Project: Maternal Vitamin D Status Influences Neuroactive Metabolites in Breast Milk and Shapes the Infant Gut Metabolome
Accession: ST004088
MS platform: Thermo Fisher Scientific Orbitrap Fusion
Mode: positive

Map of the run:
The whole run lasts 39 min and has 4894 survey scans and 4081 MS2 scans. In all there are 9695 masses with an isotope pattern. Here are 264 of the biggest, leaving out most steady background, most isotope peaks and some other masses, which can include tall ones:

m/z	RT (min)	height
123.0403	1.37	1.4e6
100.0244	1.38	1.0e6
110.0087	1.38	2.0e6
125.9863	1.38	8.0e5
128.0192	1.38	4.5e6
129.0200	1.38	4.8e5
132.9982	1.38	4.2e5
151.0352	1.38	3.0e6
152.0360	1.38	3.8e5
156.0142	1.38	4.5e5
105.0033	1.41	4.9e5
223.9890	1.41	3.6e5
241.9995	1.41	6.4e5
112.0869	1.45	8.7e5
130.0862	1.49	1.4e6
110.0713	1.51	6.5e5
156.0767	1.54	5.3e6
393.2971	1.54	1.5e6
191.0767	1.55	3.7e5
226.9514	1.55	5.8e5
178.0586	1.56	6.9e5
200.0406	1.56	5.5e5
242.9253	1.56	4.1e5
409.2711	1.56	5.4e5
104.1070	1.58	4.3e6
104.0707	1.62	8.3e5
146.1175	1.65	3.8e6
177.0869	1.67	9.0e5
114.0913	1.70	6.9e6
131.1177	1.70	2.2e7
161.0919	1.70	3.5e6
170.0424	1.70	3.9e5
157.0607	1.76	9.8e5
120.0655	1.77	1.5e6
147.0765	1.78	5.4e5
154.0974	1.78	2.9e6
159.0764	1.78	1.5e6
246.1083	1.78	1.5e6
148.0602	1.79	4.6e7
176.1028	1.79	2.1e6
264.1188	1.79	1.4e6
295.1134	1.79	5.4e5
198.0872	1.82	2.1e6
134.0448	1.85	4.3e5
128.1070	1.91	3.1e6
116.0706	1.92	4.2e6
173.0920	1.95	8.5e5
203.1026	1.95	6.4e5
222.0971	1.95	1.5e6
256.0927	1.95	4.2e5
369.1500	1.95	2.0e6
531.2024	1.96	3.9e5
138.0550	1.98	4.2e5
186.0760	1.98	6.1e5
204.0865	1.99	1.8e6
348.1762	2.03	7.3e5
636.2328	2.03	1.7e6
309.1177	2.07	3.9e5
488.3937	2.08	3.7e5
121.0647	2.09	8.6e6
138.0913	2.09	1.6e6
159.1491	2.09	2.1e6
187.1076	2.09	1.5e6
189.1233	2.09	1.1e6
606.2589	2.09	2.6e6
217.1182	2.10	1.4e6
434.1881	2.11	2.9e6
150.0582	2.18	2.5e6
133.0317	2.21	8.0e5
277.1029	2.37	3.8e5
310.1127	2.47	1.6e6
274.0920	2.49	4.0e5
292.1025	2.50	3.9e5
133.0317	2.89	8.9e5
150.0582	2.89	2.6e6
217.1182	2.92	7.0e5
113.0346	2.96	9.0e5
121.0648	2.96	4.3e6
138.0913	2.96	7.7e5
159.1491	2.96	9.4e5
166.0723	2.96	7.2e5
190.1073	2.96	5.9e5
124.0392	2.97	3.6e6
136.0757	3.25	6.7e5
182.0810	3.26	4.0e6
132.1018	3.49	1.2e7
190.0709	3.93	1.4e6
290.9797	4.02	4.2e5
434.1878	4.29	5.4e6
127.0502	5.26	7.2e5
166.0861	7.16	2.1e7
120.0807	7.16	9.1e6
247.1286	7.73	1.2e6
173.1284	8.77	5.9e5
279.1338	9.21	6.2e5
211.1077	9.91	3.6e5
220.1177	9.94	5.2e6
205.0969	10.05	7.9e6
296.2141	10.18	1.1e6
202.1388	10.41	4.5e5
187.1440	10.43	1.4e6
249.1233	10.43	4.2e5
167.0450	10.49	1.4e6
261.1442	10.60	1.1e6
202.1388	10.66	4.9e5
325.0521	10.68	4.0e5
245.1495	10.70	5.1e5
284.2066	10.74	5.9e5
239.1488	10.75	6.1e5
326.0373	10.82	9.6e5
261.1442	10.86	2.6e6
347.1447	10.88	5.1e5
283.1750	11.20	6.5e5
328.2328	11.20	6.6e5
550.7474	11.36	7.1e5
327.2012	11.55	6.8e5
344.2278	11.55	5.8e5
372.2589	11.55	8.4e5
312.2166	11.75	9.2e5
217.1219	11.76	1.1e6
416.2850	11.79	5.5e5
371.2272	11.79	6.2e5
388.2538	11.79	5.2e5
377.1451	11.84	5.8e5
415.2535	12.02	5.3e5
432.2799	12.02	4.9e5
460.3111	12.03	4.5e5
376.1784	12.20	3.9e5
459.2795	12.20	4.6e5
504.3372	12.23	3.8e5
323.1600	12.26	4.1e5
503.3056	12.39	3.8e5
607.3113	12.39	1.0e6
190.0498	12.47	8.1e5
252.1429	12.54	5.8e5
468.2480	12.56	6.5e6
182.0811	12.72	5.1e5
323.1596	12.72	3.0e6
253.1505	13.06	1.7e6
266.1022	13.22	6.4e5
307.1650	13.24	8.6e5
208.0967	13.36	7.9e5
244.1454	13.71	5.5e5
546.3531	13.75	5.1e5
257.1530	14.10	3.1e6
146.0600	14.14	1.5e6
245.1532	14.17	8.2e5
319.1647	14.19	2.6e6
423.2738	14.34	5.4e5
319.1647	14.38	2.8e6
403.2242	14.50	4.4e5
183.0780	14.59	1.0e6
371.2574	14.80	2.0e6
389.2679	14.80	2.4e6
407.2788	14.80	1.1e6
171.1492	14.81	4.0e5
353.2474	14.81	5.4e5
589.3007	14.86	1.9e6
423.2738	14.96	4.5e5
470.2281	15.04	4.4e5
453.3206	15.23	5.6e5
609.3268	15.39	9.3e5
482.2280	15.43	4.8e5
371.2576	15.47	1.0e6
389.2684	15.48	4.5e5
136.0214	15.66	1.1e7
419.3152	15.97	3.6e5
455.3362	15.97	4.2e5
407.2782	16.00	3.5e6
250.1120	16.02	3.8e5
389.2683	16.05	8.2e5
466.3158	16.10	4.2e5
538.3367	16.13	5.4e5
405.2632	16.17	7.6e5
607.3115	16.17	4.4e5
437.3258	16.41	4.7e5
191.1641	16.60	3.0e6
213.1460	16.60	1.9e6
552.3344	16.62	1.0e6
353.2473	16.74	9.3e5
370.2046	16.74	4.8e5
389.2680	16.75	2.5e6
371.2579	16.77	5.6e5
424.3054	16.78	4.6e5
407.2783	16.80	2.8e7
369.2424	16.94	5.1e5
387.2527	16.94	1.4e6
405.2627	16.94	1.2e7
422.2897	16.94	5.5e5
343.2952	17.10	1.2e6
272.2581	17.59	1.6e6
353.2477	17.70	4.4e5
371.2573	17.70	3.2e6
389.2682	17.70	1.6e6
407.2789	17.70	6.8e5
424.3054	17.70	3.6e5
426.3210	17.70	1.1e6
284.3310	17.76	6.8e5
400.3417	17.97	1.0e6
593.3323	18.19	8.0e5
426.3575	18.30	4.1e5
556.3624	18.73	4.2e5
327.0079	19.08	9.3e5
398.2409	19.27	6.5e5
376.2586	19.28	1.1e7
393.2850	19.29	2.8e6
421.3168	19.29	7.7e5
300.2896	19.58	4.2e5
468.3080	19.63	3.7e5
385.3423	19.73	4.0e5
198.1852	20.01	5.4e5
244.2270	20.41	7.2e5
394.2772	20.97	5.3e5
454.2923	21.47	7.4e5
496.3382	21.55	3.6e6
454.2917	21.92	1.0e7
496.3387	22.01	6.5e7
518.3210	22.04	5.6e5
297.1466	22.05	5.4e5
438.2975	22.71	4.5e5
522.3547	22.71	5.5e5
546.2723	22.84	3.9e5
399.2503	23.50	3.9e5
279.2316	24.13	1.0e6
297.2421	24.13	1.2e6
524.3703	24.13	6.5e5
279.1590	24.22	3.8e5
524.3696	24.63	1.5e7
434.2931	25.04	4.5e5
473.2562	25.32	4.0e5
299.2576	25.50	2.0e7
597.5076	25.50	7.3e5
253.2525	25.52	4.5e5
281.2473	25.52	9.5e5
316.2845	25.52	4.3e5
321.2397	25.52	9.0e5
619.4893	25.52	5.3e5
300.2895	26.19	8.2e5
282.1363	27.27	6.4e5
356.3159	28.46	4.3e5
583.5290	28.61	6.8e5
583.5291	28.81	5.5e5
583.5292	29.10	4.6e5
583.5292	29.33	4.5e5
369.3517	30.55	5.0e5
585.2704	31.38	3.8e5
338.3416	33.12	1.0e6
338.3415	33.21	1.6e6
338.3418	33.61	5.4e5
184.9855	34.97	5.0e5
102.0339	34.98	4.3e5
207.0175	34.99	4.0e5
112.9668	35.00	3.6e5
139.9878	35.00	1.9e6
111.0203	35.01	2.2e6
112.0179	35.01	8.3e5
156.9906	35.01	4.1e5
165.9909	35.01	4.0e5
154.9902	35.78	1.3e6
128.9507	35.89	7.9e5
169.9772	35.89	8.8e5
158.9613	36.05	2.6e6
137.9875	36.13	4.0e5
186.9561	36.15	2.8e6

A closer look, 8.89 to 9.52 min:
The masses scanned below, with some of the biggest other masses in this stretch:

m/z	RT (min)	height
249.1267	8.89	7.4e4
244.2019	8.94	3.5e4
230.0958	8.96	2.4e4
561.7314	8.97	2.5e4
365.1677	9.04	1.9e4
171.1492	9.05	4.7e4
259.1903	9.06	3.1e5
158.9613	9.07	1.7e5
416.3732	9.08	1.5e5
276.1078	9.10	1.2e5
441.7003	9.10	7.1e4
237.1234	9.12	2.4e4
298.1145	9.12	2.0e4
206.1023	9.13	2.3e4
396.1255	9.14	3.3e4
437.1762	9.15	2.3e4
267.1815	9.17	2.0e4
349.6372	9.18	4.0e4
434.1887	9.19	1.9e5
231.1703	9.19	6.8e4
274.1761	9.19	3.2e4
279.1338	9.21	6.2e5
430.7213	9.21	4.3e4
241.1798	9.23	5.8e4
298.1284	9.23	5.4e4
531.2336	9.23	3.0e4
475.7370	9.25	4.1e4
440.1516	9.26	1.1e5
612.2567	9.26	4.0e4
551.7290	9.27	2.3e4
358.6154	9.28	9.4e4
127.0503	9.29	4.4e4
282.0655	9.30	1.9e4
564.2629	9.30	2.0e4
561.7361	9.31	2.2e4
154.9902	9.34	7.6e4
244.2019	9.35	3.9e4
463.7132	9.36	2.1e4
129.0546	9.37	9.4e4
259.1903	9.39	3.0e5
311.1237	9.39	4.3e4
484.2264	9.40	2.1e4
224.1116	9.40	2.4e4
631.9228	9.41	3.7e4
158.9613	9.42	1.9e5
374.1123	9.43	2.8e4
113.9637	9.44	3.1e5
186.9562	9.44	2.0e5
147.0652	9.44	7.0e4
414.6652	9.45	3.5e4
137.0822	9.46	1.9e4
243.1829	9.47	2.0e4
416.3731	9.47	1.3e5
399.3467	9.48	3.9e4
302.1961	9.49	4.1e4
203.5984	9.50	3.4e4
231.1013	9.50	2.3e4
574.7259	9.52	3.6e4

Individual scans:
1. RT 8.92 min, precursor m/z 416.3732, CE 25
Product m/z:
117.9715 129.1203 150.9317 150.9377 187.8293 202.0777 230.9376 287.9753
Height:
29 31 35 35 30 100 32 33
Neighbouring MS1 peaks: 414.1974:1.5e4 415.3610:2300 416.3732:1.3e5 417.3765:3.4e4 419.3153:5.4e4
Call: Tentative composition C24H50NO4+. Some main peaks are unassigned, so the spectrum may be mixed.

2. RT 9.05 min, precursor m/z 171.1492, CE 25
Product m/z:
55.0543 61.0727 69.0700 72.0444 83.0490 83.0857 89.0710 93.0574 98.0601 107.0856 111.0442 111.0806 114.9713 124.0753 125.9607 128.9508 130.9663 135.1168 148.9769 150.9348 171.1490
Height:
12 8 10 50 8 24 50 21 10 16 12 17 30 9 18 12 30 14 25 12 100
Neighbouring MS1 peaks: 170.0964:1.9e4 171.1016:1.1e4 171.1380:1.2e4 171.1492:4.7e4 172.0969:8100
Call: Tentative composition C9H19N2O+.
Peak formulas, by exact mass: 171.1490 precursor; 111.0806 C7H11O+ (loss of C2H8N2); 107.0856 C8H11+; 98.0601 C5H8NO+ (loss of C4H11N); 93.0574 C6H7N+•; 89.0710 C3H9N2O+ (loss of C6H10); 83.0857 C6H11+ (loss of C3H8N2O); 83.0490 C5H7O+ (loss of C4H12N2); 72.0444 C3H6NO+ (loss of C6H13N); 69.0700 C5H9+; 55.0543 C4H7+

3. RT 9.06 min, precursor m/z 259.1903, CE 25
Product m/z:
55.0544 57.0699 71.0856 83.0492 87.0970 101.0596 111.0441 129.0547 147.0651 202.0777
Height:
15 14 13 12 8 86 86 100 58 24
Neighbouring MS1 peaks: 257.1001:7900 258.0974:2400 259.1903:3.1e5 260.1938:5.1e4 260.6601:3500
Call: Likely Mono(2-ethylhexyl) adipate, CCCCC(CC)COC(=O)CCCCC(=O)O or a close isomer (C14H26O4, [M+H]+). Class: Fatty Acyls.
Structure candidates for C14H26O4 [M+H]+, most likely first: Mono(2-ethylhexyl) adipate, CCCCC(CC)COC(=O)CCCCC(=O)O 20%; Diisobutyl adipate, CC(C)COC(=O)CCCCC(=O)OCC(C)C 4%; not listed 76%
Peak formulas, by exact mass: 147.0651 C6H11O4+; 129.0547 C6H9O3+; 111.0441 C6H7O2+; 101.0596 C5H9O2+; 83.0492 C5H7O+; 71.0856 C5H11+; 57.0699 C4H9+; 55.0544 C4H7+

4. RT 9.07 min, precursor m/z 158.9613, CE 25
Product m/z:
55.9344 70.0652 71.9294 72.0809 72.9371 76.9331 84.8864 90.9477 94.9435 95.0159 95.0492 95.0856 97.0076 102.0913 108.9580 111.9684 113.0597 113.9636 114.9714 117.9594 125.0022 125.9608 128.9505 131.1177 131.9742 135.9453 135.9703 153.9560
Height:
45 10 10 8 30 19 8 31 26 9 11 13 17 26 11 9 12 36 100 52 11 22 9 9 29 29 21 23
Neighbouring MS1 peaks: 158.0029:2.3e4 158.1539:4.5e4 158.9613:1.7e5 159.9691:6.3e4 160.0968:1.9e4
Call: Likely salt cluster ion.

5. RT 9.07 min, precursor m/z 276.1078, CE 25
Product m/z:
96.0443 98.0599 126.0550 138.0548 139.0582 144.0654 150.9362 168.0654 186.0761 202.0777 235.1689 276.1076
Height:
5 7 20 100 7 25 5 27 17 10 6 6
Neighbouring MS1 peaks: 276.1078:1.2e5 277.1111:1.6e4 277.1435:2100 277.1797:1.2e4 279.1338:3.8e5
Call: Likely N-Acetylmuramic Acid, CC(=O)NC1C(O)OC(CO)C(O)C1OC(C)C(=O)O or a close isomer (C11H19NO8, [M+H-H2O]+). Class: Organooxygen compounds.
Structure candidates, most likely first: N-Acetylmuramic Acid, CC(=O)NC1C(O)OC(CO)C(O)C1OC(C)C(=O)O as [M+H-H2O]+ 45%; CC(O)=NC1C2OCC(O2)C(O)C1OC(C)C(=O)O as [M+H]+ 13%; not listed 42%
Peak formulas, by exact mass: 276.1076 precursor; 186.0761 C8H12NO4+ (loss of C3H6O3); 168.0654 C8H10NO3+; 144.0654 C6H10NO3+; 138.0548 C7H8NO2+; 126.0550 C6H8NO2+; 98.0599 C5H8NO+; 96.0443 C5H6NO+

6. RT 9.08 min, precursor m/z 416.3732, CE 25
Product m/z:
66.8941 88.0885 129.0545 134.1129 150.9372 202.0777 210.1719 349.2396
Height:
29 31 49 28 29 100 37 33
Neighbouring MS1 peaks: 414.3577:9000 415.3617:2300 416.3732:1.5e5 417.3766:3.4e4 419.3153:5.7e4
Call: Ion C24H50NO4+, likely [M+NH4]+ of C24H46O4; structure open.

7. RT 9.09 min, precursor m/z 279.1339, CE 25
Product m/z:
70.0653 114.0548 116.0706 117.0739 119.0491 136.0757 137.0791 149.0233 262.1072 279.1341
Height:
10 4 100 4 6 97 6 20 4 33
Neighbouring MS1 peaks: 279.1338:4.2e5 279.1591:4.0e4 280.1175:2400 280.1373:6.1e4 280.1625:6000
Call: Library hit: tyrosyl-proline; C14H18N2O4; [M+H]+; NC(Cc1ccc(O)cc1)C(=O)N1CCCC1C(=O)O. Compound class: Carboxylic acids and derivatives.
Peak formulas, by exact mass: 279.1341 precursor; 262.1072 C14H16NO4+ (loss of NH3); 149.0233 C8H5O3+; 136.0757 C8H10NO+ tyrosine immonium; 119.0491 C8H7O+; 116.0706 C5H10NO2+ (piece *N1CCCC1C(=O)O); 114.0548 C5H8NO2+ (piece *N1CCCC1C(=O)O); 70.0653 C4H8N+ pyrrolinium (proline/pyrrolidine immonium)

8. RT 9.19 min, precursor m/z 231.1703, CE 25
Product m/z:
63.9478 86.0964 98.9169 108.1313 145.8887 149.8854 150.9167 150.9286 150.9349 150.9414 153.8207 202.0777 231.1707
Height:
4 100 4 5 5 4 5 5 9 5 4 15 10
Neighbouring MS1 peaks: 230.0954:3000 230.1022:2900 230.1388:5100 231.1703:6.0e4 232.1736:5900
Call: Tentative composition C11H23N2O3+.
Structure candidates for C11H22N2O3 [M+H]+, most likely first: Leucylvaline, CC(C)CC(N)C(=O)NC(C(=O)O)C(C)C 13%; not listed 87%
Peak formulas, by exact mass: 231.1707 precursor; 86.0964 C5H12N+

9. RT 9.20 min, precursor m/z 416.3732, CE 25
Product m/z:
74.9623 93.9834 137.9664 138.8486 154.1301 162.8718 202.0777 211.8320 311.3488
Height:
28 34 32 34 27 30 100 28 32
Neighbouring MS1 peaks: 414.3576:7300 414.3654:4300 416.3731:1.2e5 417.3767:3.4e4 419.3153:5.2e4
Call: Tentative composition C24H50NO4+. Some main peaks are unassigned, so the spectrum may be mixed.

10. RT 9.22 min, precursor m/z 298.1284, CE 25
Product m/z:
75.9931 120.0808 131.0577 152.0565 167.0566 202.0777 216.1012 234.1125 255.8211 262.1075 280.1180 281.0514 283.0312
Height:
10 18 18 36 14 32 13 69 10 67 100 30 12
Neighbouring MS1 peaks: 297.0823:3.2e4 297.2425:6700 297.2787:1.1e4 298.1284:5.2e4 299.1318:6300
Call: Ion formula C14H20NO6+; adduct and structure open.
Peak formulas, by exact mass: 280.1180 C14H18NO5+ (loss of H2O); 262.1075 C14H16NO4+ (loss of 2 H2O); 234.1125 C13H16NO3+ (loss of CH2O2 + H2O); 216.1012 C13H14NO2+; 120.0808 C8H10N+

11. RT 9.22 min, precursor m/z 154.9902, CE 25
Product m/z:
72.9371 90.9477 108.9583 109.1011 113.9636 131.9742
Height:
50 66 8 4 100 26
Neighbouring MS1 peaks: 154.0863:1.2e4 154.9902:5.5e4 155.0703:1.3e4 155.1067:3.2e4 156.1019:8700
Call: Likely inorganic or metal-containing ion. The spectrum may be mixed.

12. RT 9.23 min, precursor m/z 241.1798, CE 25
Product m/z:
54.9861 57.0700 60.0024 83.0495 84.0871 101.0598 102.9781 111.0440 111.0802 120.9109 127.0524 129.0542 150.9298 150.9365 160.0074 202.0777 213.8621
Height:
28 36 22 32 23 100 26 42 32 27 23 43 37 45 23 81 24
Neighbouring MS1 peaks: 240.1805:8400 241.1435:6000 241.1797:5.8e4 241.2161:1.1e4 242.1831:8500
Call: [M+H-H2O]+ of C14H26O4; a weak lead is dibutyladipate, CCCCOC(=O)CCCCC(=O)OCCCC or something close to it. Some main peaks are unassigned, so the spectrum may be mixed.

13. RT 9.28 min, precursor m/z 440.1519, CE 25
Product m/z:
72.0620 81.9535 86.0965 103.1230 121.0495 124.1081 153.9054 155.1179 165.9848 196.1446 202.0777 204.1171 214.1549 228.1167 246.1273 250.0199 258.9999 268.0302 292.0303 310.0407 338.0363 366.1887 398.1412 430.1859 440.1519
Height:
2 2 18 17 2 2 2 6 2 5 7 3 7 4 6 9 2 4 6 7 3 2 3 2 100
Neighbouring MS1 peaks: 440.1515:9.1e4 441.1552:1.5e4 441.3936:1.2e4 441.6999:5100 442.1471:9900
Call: Mass differences fit C2H2O to 398.1412. By mass alone: 155.1179 C8H15N2O+, 121.0495 C4H9O4+, 103.1230 C5H15N2+, 86.0965 C5H12N+. Tentative formulas, best first: C16H30N3O7S2+, score 0.21.

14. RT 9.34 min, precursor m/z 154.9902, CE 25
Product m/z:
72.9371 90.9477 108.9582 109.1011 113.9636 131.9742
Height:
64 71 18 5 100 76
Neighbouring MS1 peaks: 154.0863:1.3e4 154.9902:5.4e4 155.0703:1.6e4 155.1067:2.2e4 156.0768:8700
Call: Likely inorganic or metal-containing ion. The spectrum may be mixed.

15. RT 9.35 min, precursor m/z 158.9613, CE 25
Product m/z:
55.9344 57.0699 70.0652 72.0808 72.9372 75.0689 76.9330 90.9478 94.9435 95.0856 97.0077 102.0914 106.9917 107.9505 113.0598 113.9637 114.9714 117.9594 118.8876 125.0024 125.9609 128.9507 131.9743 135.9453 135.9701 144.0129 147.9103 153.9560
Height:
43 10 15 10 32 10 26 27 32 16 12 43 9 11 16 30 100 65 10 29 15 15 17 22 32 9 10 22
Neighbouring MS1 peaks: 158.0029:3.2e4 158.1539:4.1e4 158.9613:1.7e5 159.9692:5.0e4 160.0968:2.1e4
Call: Likely salt cluster ion.

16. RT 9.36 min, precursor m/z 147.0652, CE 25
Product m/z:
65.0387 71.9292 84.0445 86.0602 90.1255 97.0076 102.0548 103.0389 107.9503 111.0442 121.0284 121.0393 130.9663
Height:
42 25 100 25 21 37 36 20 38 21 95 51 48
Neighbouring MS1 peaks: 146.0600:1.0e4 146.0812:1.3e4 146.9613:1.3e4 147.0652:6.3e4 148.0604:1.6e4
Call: Ion formula C6H11O4+; adduct and structure open. A better scan would help confirm this. Some main peaks are unassigned, so the spectrum may be mixed.

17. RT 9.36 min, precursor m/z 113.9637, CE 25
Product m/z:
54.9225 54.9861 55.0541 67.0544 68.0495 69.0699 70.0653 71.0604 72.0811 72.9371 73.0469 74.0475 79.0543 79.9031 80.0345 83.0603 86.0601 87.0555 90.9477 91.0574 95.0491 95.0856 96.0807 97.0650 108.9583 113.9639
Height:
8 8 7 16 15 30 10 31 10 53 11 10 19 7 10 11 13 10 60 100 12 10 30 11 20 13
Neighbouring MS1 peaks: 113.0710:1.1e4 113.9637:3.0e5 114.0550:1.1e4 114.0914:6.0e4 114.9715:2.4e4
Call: No confident match or formula.

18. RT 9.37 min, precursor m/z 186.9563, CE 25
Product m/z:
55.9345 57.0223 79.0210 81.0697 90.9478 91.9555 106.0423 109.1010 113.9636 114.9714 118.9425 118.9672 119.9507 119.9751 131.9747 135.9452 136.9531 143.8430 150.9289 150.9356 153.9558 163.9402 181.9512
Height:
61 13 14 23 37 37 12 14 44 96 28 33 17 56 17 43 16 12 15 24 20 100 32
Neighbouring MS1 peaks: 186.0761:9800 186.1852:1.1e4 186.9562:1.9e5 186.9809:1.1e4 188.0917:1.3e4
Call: Likely inorganic or metal-containing ion.

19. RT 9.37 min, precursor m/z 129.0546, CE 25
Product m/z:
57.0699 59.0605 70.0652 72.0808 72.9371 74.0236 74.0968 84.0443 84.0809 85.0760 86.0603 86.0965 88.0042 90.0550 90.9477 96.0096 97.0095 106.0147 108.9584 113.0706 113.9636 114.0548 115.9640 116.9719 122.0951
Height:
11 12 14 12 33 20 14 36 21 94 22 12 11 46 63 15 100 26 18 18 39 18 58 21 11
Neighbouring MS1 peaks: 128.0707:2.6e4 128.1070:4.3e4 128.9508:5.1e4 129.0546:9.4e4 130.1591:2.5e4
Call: By mass alone: 84.0443 C4H6NO+, 74.0236 C2H4NO2+, 59.0605 C2H7N2+, 57.0699 C4H9+.

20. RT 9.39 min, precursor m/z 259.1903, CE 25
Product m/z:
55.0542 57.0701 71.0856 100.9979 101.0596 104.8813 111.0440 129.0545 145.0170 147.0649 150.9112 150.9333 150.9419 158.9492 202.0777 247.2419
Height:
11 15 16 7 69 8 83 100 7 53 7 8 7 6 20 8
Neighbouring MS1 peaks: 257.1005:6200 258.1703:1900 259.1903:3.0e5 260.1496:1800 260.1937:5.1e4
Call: Likely Mono(2-ethylhexyl) adipate, CCCCC(CC)COC(=O)CCCCC(=O)O or a close isomer (C14H26O4, [M+H]+).
Structure candidates for C14H26O4 [M+H]+, most likely first: Mono(2-ethylhexyl) adipate, CCCCC(CC)COC(=O)CCCCC(=O)O 20%; Diisobutyl adipate, CC(C)COC(=O)CCCCC(=O)OCC(C)C 4%; not listed 76%
Peak formulas, by exact mass: 147.0649 C6H11O4+; 129.0545 C6H9O3+; 111.0440 C6H7O2+; 101.0596 C5H9O2+; 71.0856 C5H11+; 57.0701 C4H9+; 55.0542 C4H7+

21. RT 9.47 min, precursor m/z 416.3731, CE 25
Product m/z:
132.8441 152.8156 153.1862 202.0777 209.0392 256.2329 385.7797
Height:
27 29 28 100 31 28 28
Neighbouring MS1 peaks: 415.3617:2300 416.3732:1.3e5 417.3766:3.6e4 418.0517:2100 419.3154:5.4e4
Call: Tentative composition C24H50NO4+. Some main peaks are unassigned, so the spectrum may be mixed.

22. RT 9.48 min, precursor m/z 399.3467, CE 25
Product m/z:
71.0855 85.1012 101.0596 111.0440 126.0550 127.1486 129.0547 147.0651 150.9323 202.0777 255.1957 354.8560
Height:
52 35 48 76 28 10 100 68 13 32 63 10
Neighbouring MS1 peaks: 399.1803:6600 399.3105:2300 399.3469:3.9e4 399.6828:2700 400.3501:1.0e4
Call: Ion C24H47O4+, likely [M+H]+ of C24H46O4; structure open. Class: Fatty Acyls.
Structure candidates for C24H46O4 [M+H]+, most likely first: bis(7-methyloctyl) hexanedioate, CC(C)CCCCCCOC(=O)CCCCC(=O)OCCCCCCC(C)C 21%; bis(3,5,5-trimethylhexyl) hexanedioate, CC(CCOC(=O)CCCCC(=O)OCCC(C)CC(C)(C)C)CC(C)(C)C 5%; not listed 74%
Peak formulas, by exact mass: 255.1957 C15H27O3+; 147.0651 C6H11O4+; 129.0547 C6H9O3+; 127.1486 C9H19+; 111.0440 C6H7O2+; 101.0596 C5H9O2+; 85.1012 C6H13+; 71.0855 C5H11+

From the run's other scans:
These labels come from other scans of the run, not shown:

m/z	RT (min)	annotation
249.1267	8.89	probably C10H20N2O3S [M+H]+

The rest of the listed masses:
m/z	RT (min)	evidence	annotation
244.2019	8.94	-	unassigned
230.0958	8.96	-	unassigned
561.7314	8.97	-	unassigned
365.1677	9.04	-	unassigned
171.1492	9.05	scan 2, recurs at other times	tentatively C9H19N2O+ (perhaps background, or a peak's tail)
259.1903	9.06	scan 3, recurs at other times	likely Mono(2-ethylhexyl) adipate or an isomer, C14H26O4 [M+H]+, usually a lab contaminant (perhaps background, or a peak's tail)
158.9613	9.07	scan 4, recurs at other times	probably a salt cluster ion (perhaps background, or a peak's tail)
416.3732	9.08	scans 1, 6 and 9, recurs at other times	probably C24H46O4 [M+NH4]+ (perhaps background, or a peak's tail)
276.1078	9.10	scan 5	likely N-Acetylmuramic Acid or an isomer, C11H19NO8 [M+H-H2O]+
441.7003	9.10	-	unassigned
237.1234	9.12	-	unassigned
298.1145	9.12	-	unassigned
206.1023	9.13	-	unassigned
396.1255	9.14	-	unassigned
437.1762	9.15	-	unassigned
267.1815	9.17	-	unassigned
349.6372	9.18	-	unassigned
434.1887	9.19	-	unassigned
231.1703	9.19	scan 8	tentatively C11H23N2O3+
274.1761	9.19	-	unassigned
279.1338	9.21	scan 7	putatively tyrosyl-proline, C14H18N2O4 [M+H]+
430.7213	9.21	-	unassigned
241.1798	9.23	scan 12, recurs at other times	tentatively dibutyladipate or an isomer, C14H26O4 [M+H-H2O]+ (the spectrum may be mixed), usually a lab contaminant (perhaps background, or a peak's tail)
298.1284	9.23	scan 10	C14H20NO6+
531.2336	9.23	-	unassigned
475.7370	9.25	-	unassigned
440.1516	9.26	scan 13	unassigned
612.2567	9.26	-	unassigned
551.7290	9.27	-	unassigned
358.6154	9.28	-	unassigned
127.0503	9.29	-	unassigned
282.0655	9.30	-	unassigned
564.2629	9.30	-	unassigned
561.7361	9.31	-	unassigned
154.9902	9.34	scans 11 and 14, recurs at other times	probably an inorganic or metal-containing ion (perhaps background, or a peak's tail)
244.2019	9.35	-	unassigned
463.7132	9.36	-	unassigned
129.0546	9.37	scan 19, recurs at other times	unassigned (perhaps background, or a peak's tail)
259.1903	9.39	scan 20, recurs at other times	likely Mono(2-ethylhexyl) adipate or an isomer, C14H26O4 [M+H]+, usually a lab contaminant (perhaps background, or a peak's tail)
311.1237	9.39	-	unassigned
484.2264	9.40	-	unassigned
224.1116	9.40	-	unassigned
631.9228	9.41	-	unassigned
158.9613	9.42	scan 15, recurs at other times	probably a salt cluster ion (perhaps background, or a peak's tail)
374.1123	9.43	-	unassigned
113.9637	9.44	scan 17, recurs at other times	unassigned (perhaps background, or a peak's tail)
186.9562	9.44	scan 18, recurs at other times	probably an inorganic or metal-containing ion (perhaps background, or a peak's tail)
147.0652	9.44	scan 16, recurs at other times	probably C6H11O4+ (the spectrum may be mixed) (perhaps background, or a peak's tail)
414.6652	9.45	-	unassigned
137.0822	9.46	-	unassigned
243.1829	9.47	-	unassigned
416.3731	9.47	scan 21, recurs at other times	tentatively C24H50NO4+ (the spectrum may be mixed) (perhaps background, or a peak's tail)
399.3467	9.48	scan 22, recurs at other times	probably C24H46O4 [M+H]+ (perhaps background, or a peak's tail)
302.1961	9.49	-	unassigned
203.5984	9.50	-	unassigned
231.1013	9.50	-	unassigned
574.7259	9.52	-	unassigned